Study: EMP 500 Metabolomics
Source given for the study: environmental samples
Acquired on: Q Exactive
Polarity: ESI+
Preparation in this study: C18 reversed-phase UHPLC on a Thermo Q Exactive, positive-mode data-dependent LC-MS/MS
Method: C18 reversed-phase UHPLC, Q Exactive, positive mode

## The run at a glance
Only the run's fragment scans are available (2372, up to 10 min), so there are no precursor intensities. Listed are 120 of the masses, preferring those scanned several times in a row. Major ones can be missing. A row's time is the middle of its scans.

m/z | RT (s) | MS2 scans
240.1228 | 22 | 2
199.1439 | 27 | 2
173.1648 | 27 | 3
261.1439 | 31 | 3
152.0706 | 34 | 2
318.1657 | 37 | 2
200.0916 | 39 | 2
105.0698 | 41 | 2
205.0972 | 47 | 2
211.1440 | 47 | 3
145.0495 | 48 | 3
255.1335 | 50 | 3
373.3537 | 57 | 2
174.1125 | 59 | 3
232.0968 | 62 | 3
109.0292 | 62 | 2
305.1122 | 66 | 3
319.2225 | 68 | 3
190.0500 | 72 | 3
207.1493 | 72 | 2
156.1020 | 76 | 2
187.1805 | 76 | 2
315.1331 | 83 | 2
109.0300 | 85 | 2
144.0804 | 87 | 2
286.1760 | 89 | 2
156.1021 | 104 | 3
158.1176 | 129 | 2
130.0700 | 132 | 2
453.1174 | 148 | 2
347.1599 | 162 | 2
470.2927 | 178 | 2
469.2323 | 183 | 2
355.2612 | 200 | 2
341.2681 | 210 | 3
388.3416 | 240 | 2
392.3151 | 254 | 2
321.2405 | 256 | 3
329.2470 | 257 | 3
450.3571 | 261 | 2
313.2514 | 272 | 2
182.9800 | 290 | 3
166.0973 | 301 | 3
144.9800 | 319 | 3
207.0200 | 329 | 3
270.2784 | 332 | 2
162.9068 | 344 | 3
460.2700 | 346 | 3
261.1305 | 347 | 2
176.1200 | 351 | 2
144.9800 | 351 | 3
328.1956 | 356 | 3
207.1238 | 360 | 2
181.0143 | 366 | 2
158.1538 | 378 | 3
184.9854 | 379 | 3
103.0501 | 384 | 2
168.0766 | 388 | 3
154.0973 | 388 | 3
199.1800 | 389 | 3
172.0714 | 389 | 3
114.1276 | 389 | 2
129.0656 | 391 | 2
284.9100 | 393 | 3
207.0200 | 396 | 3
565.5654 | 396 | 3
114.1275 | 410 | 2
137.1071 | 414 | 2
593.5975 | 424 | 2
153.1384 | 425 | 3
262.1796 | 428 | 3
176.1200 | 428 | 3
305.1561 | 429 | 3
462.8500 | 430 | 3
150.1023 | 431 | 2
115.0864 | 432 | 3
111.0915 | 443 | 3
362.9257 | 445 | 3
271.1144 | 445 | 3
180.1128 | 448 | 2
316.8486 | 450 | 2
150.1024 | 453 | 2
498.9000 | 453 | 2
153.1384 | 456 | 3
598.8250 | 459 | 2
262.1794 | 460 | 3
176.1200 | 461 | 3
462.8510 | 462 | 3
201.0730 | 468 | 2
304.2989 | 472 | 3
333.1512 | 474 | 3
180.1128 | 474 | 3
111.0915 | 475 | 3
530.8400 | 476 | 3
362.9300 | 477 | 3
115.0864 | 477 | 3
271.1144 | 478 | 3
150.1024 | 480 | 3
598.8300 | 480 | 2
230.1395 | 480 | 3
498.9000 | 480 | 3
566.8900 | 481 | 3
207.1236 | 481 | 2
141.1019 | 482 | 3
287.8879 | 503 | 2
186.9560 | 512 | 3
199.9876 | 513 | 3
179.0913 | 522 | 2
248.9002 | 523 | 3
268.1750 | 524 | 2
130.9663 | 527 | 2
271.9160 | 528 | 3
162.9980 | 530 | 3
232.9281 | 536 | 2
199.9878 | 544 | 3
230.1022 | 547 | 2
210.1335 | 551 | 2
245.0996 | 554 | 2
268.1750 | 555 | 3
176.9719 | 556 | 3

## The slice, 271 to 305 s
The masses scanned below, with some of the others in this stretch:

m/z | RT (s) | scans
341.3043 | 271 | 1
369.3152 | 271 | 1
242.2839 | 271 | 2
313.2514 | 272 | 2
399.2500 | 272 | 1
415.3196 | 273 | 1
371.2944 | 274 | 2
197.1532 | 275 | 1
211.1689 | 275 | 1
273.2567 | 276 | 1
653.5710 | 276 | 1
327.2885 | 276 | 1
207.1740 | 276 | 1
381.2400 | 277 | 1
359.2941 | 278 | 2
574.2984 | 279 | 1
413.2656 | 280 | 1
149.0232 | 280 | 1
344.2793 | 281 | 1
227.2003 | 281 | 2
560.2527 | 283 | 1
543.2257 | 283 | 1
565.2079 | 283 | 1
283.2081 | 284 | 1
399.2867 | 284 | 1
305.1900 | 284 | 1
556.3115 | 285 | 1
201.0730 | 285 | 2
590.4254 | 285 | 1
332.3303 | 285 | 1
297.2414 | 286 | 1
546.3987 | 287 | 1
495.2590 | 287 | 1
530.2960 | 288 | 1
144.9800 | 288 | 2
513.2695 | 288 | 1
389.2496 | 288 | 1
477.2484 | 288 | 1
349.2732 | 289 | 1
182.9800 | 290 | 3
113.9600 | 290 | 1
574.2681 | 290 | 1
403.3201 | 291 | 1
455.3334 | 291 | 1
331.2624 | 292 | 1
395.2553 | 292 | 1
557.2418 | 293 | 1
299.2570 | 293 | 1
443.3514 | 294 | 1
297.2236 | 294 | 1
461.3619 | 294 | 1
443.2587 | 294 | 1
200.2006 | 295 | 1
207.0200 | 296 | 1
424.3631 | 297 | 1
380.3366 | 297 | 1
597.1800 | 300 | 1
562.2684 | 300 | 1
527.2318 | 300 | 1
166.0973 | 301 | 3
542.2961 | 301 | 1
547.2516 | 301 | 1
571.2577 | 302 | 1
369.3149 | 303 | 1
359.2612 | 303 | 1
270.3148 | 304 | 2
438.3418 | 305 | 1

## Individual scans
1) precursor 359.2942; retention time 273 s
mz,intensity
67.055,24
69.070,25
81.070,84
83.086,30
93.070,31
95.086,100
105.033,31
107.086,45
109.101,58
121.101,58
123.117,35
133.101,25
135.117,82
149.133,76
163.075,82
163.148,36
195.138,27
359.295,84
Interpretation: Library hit: Lithocholic acid; C24H40O3; [M+H-H2O]+; CC(CCC(=O)O)C1CCC2C3CCC4CC(O)CCC4(C)C3CCC12C. Class: Lipids and lipid-like molecules > Steroids and steroid derivatives.
Peak assignments: 67.055 = C5H7+; 69.070 = C5H9+; 81.070 = C6H9+; 83.086 = C6H11+; 93.070 = C7H9+; 95.086 = C7H11+; 107.086 = C8H11+; 109.101 = C8H13+; 121.101 = C9H13+; 123.117 = C9H15+; 133.101 = C10H13+; 135.117 = C10H15+; 149.133 = C11H17+; 163.148 = C12H19+; 195.138 = C12H19O2+; 359.295 = precursor

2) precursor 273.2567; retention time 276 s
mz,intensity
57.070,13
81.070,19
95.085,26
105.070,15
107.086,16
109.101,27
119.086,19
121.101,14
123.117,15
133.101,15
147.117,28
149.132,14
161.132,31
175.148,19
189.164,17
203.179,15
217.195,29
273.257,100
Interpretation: The ion is C20H33+. Estimated probability 1.00.
Peak assignments: 57.070 = C4H9+; 81.070 = C6H9+; 95.085 = C7H11+; 105.070 = C8H9+; 107.086 = C8H11+; 109.101 = C8H13+; 119.086 = C9H11+; 121.101 = C9H13+; 123.117 = C9H15+; 133.101 = C10H13+; 147.117 = C11H15+; 149.132 = C11H17+; 161.132 = C12H17+; 175.148 = C13H19+ loss of C7H14; 189.164 = C14H21+ loss of C6H12; 203.179 = C15H23+ loss of C5H10; 217.195 = C16H25+ loss of C4H8; 273.257 = precursor

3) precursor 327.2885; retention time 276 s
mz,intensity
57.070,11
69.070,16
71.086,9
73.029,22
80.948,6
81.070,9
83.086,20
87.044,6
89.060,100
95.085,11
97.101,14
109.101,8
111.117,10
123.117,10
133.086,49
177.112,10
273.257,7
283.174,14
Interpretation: Tentatively the lipid FA 20:1;O (C20H38O3, [M+H]+). Estimated probability 0.53.
Peak assignments: 57.070 = C4H9+; 69.070 = C5H9+; 71.086 = C5H11+; 73.029 = C3H5O2+; 81.070 = C6H9+; 83.086 = C6H11+; 87.044 = C4H7O2+; 95.085 = C7H11+; 97.101 = C7H13+; 109.101 = C8H13+; 111.117 = C8H15+; 123.117 = C9H15+; 273.257 = C20H33+ loss of 3 H2O

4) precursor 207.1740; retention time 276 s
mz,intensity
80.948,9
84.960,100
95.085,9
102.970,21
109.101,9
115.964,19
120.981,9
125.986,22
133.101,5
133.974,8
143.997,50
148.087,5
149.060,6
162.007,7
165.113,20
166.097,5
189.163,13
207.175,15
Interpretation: The ion is C14H23O+. A better scan would help confirm this. Much of the strong signal is not assigned to this ion.

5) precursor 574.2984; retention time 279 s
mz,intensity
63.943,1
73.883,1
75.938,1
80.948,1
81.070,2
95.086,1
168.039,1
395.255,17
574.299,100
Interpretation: Ion formula probably C34H41N2O6+. The selected precursor is its M+1 isotope peak.

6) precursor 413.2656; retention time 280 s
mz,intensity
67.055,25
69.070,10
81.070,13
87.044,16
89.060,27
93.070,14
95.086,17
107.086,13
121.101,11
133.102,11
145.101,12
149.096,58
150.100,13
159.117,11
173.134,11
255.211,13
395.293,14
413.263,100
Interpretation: Low-mass fragments fit 159.117 C12H15+, 145.101 C11H13+, 133.102 C10H13+, 121.101 C9H13+, 107.086 C8H11+, 95.086 C7H11+, 93.070 C7H9+, 89.060 C4H9O2+, 87.044 C4H7O2+, 81.070 C6H9+, 69.070 C5H9+, 67.055 C5H7+. Possible markers: 89.060 (polyethylene glycol unit).

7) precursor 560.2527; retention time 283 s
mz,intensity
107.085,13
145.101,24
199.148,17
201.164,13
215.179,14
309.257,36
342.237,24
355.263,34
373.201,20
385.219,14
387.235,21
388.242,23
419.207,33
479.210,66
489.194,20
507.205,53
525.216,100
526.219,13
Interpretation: Ranked ion formulas (unconfirmed): C26H42NO10S+, score 0.08. Precursor loses H2O + NH3 to 525.216. Low-mass fragments fit 145.101 C11H13+, 107.085 C8H11+.

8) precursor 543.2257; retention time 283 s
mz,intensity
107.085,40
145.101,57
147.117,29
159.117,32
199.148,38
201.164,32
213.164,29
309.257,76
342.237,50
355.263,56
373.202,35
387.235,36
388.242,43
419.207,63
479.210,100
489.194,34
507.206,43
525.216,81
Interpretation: Ranked ion formulas (unconfirmed): C27H35N4O6S+, score 0.15. Precursor loses H2O to 525.216, 2 H2O to 507.206, 3 H2O to 489.194, CH2O2 + H2O to 479.210. Low-mass fragments fit 159.117 C12H15+, 147.117 C11H15+, 145.101 C11H13+, 107.085 C8H11+.

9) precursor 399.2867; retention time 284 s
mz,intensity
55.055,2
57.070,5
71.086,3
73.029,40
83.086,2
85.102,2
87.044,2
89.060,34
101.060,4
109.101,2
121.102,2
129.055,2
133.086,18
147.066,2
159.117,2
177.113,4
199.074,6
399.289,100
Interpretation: Ion formula probably C24H40NaO3+. This ion alone may not settle the call. Estimated probability 0.72.
Peak assignments: 55.055 = C4H7+; 57.070 = C4H9+; 71.086 = C5H11+; 73.029 = C3H5O2+; 83.086 = C6H11+; 85.102 = C6H13+; 87.044 = C4H7O2+; 101.060 = C5H9O2+; 109.101 = C8H13+; 121.102 = C9H13+; 129.055 = C6H9O3+; 199.074 = C11H12NaO2+; 399.289 = precursor

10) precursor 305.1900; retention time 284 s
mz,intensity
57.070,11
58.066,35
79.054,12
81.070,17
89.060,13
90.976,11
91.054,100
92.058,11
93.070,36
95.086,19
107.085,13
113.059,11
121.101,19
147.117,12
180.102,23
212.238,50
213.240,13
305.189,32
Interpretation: Low-mass fragments fit 147.117 C11H15+, 121.101 C9H13+, 107.085 C8H11+, 95.086 C7H11+, 93.070 C7H9+, 91.054 C7H7+, 89.060 C4H9O2+, 81.070 C6H9+, 79.054 C6H7+, 58.066 C3H8N+, 57.070 C4H9+. Possible markers: 91.054 (benzyl or tropylium).

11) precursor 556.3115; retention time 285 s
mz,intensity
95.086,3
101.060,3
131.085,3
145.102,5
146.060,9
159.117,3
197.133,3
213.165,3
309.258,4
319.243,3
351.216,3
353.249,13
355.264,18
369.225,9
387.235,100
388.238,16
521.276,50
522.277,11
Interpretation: Precursor loses H2O + NH3 to 521.276. Low-mass fragments fit 145.102 C11H13+.

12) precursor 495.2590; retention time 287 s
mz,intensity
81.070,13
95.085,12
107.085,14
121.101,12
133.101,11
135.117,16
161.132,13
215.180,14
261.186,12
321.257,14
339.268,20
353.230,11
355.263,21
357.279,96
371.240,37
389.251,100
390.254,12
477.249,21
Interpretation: Ion formula probably C26H39O9+. This ion alone may not settle the call. Estimated probability 0.55.
Peak assignments: 81.070 = C6H9+; 95.085 = C7H11+; 107.085 = C8H11+; 121.101 = C9H13+; 133.101 = C10H13+; 135.117 = C10H15+; 161.132 = C12H17+; 215.180 = C16H23+; 261.186 = C17H25O2+; 321.257 = C24H33+; 339.268 = C24H35O+; 353.230 = C20H33O5+; 355.263 = C24H35O2+; 477.249 = C26H37O8+ loss of H2O

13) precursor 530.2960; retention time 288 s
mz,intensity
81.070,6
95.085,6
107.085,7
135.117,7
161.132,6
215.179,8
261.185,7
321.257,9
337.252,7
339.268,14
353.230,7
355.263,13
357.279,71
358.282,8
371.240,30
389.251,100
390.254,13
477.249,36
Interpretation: Low-mass fragments fit 161.132 C12H17+, 135.117 C10H15+, 107.085 C8H11+, 95.085 C7H11+, 81.070 C6H9+.

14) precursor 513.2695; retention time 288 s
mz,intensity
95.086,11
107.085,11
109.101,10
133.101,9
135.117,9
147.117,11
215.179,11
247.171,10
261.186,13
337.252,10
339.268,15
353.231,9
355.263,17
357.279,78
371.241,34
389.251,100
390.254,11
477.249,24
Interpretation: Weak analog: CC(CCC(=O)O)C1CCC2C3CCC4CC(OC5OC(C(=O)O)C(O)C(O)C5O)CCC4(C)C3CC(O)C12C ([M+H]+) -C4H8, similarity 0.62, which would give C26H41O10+. Ranked ion formulas (unconfirmed): C26H41O10+, score 0.52. Under C26H41O10+: assigned product ions: 477.249 C26H37O8+, 389.251 C20H37O7+, 371.241 C20H35O6+, 357.279 C24H37O2+, 355.263 C24H35O2+, 353.231 C20H33O5+, 339.268 C24H35O+, 337.252 C24H33O+, 261.186 C17H25O2+, 247.171 C16H23O2+, 215.179 C16H23+, 147.117 C11H15+, 135.117 C10H15+, 133.101 C10H13+, 109.101 C8H13+, 107.085 C8H11+, 95.086 C7H11+. Precursor loses 2 H2O to 477.249.

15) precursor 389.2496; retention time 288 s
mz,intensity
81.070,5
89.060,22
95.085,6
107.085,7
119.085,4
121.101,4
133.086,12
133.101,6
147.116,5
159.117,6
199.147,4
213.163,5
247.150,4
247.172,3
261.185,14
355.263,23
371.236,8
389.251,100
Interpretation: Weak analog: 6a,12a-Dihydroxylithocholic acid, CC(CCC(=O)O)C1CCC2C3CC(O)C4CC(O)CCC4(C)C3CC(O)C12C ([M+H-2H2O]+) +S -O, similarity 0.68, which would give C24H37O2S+. Precursor loses H2S to 355.263. Low-mass fragments fit 159.117 C12H15+, 147.116 C11H15+, 133.101 C10H13+, 121.101 C9H13+, 119.085 C9H11+, 107.085 C8H11+, 95.085 C7H11+, 89.060 C4H9O2+, 81.070 C6H9+. Possible markers: 89.060 (polyethylene glycol unit).

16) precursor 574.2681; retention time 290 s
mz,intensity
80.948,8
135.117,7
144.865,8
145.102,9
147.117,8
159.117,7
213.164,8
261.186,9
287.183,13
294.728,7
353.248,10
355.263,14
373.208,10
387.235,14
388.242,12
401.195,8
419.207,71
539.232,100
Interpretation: Precursor loses H2O + NH3 to 539.232. Low-mass fragments fit 159.117 C12H15+, 147.117 C11H15+, 145.102 C11H13+, 135.117 C10H15+.

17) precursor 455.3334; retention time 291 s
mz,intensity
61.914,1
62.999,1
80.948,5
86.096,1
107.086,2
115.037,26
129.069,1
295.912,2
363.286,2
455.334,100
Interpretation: Ion formula probably C24H48NaO6+. Estimated probability 0.71.
Peak assignments: 107.086 = C8H11+; 115.037 = C3H8NaO3+; 129.069 = C10H9+; 363.286 = C21H40NaO3+ loss of C3H8O3; 455.334 = precursor

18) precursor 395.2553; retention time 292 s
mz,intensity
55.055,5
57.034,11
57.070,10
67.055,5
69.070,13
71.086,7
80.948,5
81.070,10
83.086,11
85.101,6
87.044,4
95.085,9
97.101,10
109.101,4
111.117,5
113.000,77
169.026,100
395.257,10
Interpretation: Ranked ion formulas (unconfirmed): C19H40O6P+, score 0.48. Low-mass fragments fit 111.117 C8H15+, 97.101 C7H13+, 95.085 C7H11+, 85.101 C6H13+, 83.086 C6H11+, 81.070 C6H9+, 71.086 C5H11+, 69.070 C5H9+, 57.070 C4H9+, 57.034 C3H5O+, 55.055 C4H7+.

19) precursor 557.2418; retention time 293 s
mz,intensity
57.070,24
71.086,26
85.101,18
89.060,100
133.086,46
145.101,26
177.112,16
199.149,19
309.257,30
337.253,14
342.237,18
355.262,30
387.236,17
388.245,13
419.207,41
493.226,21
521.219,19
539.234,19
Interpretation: Ranked ion formulas (unconfirmed): C27H41O10S+, score 0.40. Precursor loses H2O to 539.234, 2 H2O to 521.219, CH2O2 + H2O to 493.226. Low-mass fragments fit 145.101 C11H13+, 89.060 C4H9O2+, 85.101 C6H13+, 71.086 C5H11+, 57.070 C4H9+. Possible markers: 89.060 (polyethylene glycol unit).

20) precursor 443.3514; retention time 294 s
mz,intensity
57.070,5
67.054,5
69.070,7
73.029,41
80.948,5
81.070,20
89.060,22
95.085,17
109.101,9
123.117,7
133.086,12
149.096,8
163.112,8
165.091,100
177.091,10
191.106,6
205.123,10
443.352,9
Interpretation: Likely formula C29H46O3 ([M+H]+, ion C29H47O3+). Estimated probability 0.78. Likely class: Prenol lipids.
Chance of each structure for C29H46O3 [M+H]+: CC(C)=CCCC(C)=CCCC(C)=CCCC(C)(O)CCc1c(C)c(O)c(C)c(C)c1O 0.10; CCC(C)=CCCC(C)=CCCC(C)=CCC(C)(O)CCc1c(C)c(O)c(C)c(C)c1O 0.03; none of these 0.87
Peak assignments: 57.070 = C4H9+; 67.054 = C5H7+; 69.070 = C5H9+; 73.029 = C3H5O2+; 81.070 = C6H9+; 95.085 = C7H11+; 109.101 = C8H13+; 123.117 = C9H15+; 149.096 = C10H13O+; 163.112 = C11H15O+; 165.091 = C10H13O2+; 177.091 = C11H13O2+; 191.106 = C12H15O2+; 205.123 = C13H17O2+; 443.352 = precursor

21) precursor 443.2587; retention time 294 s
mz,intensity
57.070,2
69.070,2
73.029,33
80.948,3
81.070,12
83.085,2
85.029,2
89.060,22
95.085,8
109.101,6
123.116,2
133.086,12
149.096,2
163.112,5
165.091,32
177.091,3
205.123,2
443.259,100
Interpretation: Low-mass fragments fit 133.086 C6H13O3+, 109.101 C8H13+, 95.085 C7H11+, 89.060 C4H9O2+, 85.029 C4H5O2+, 83.085 C6H11+, 81.070 C6H9+, 73.029 C3H5O2+, 69.070 C5H9+. Possible markers: 133.086 (polyethylene glycol unit), 89.060 (polyethylene glycol unit).

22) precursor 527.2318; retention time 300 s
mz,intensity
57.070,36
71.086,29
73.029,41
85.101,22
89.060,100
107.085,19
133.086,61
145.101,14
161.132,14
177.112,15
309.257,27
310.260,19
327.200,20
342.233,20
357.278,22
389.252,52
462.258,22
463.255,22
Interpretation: Low-mass fragments fit 161.132 C12H17+, 145.101 C11H13+, 107.085 C8H11+, 89.060 C4H9O2+, 85.101 C6H13+, 73.029 C3H5O2+, 71.086 C5H11+, 57.070 C4H9+. Possible markers: 89.060 (polyethylene glycol unit).

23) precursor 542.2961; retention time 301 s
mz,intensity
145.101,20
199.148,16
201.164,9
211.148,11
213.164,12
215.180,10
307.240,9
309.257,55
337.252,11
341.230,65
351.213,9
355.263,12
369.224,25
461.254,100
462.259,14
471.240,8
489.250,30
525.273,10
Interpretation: Low-mass fragments fit 145.101 C11H13+.

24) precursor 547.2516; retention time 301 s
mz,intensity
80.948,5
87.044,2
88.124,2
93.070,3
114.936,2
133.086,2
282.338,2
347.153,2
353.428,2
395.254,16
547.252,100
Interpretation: Low-mass fragments fit 93.070 C7H9+, 87.044 C4H7O2+.

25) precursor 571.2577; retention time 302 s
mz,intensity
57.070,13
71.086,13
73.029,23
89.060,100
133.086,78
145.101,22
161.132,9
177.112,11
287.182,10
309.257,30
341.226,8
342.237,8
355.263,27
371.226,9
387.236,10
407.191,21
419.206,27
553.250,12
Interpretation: Ranked ion formulas (unconfirmed): C29H39N4O6S+, score 0.12. Low-mass fragments fit 161.132 C12H17+, 145.101 C11H13+, 89.060 C4H9O2+, 73.029 C3H5O2+, 71.086 C5H11+, 57.070 C4H9+. Possible markers: 89.060 (polyethylene glycol unit).

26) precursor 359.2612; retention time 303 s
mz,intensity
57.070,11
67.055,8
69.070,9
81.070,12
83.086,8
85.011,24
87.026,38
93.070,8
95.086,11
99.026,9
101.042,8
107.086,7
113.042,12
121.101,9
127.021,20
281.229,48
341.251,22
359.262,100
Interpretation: Ranked ion formulas (unconfirmed): C20H39O3S+, score 0.70. Under C20H39O3S+: fragment formulas: 341.251 C20H37O2S+, 281.229 C18H33S+, 127.021 C6H7OS+, 121.101 C9H13+, 113.042 C6H9S+, 107.086 C8H11+, 101.042 C5H9S+, 99.026 C5H7S+, 95.086 C7H11+, 93.070 C7H9+, 87.026 C4H7S+, 85.011 C4H5S+, 83.086 C6H11+, 81.070 C6H9+, 69.070 C5H9+, 67.055 C5H7+, 57.070 C4H9+. Precursor loses H2O to 341.251.

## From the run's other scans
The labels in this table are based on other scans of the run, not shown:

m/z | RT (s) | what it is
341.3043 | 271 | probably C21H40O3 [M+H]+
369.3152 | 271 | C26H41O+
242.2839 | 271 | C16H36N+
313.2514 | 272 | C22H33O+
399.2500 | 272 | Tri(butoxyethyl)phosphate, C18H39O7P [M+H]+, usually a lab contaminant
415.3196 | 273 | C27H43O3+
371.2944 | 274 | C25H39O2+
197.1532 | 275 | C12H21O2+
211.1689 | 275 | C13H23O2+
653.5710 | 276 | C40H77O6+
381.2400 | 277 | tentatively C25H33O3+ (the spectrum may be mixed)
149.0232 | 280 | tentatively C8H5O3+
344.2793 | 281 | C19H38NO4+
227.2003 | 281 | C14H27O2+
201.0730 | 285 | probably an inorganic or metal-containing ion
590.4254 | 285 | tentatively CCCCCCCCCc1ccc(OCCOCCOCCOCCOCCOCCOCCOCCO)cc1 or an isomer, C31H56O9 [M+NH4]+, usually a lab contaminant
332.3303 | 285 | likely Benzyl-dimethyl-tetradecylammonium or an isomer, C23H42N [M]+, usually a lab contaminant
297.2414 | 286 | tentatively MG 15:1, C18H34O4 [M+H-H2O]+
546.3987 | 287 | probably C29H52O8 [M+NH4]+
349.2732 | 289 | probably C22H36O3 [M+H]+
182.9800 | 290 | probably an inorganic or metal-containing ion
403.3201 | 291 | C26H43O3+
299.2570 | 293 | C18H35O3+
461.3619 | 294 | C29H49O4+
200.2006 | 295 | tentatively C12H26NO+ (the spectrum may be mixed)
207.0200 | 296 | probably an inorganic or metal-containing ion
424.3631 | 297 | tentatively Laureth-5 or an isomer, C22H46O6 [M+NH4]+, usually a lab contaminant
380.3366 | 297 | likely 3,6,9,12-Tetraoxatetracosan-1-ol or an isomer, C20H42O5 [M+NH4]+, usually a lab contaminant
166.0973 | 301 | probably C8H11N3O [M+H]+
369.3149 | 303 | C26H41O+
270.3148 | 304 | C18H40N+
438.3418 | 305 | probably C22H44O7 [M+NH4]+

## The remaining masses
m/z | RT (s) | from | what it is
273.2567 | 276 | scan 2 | C20H33+
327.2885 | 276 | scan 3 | tentatively FA 20:1;O, C20H38O3 [M+H]+
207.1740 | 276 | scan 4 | probably C14H23O+ (the spectrum may be mixed)
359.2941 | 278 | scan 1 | putatively Lithocholic acid, C24H40O3 [M+H-H2O]+
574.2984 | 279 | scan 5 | perhaps an isotope peak of C34H41N2O6+
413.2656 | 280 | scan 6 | no label
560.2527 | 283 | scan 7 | no label
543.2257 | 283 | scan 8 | no label
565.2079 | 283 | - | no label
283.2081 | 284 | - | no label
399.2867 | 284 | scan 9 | tentatively C24H40NaO3+
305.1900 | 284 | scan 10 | no label
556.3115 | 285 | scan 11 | no label
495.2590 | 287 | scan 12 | tentatively C26H39O9+
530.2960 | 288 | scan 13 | no label
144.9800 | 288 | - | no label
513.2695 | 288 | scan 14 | no label
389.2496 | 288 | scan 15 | no label
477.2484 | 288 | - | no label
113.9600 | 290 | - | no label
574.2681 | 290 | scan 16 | no label
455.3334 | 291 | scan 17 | tentatively C24H48NaO6+
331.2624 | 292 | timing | probably [M+H-H2O]+ of the molecule that gives 349.2732 (C22H36O3)
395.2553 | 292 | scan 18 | no label
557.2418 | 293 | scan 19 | no label
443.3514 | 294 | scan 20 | probably C29H46O3 [M+H]+
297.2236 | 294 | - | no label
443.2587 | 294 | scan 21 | no label
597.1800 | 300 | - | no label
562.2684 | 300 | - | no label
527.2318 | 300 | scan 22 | no label
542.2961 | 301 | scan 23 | no label
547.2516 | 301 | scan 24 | no label
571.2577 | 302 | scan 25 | no label
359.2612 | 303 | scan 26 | no label

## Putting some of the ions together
- At 289 s, 2 masses probably come from one molecule, C22H36O3: 349.2732 [M+H]+ and 331.2624 [M+H-H2O]+.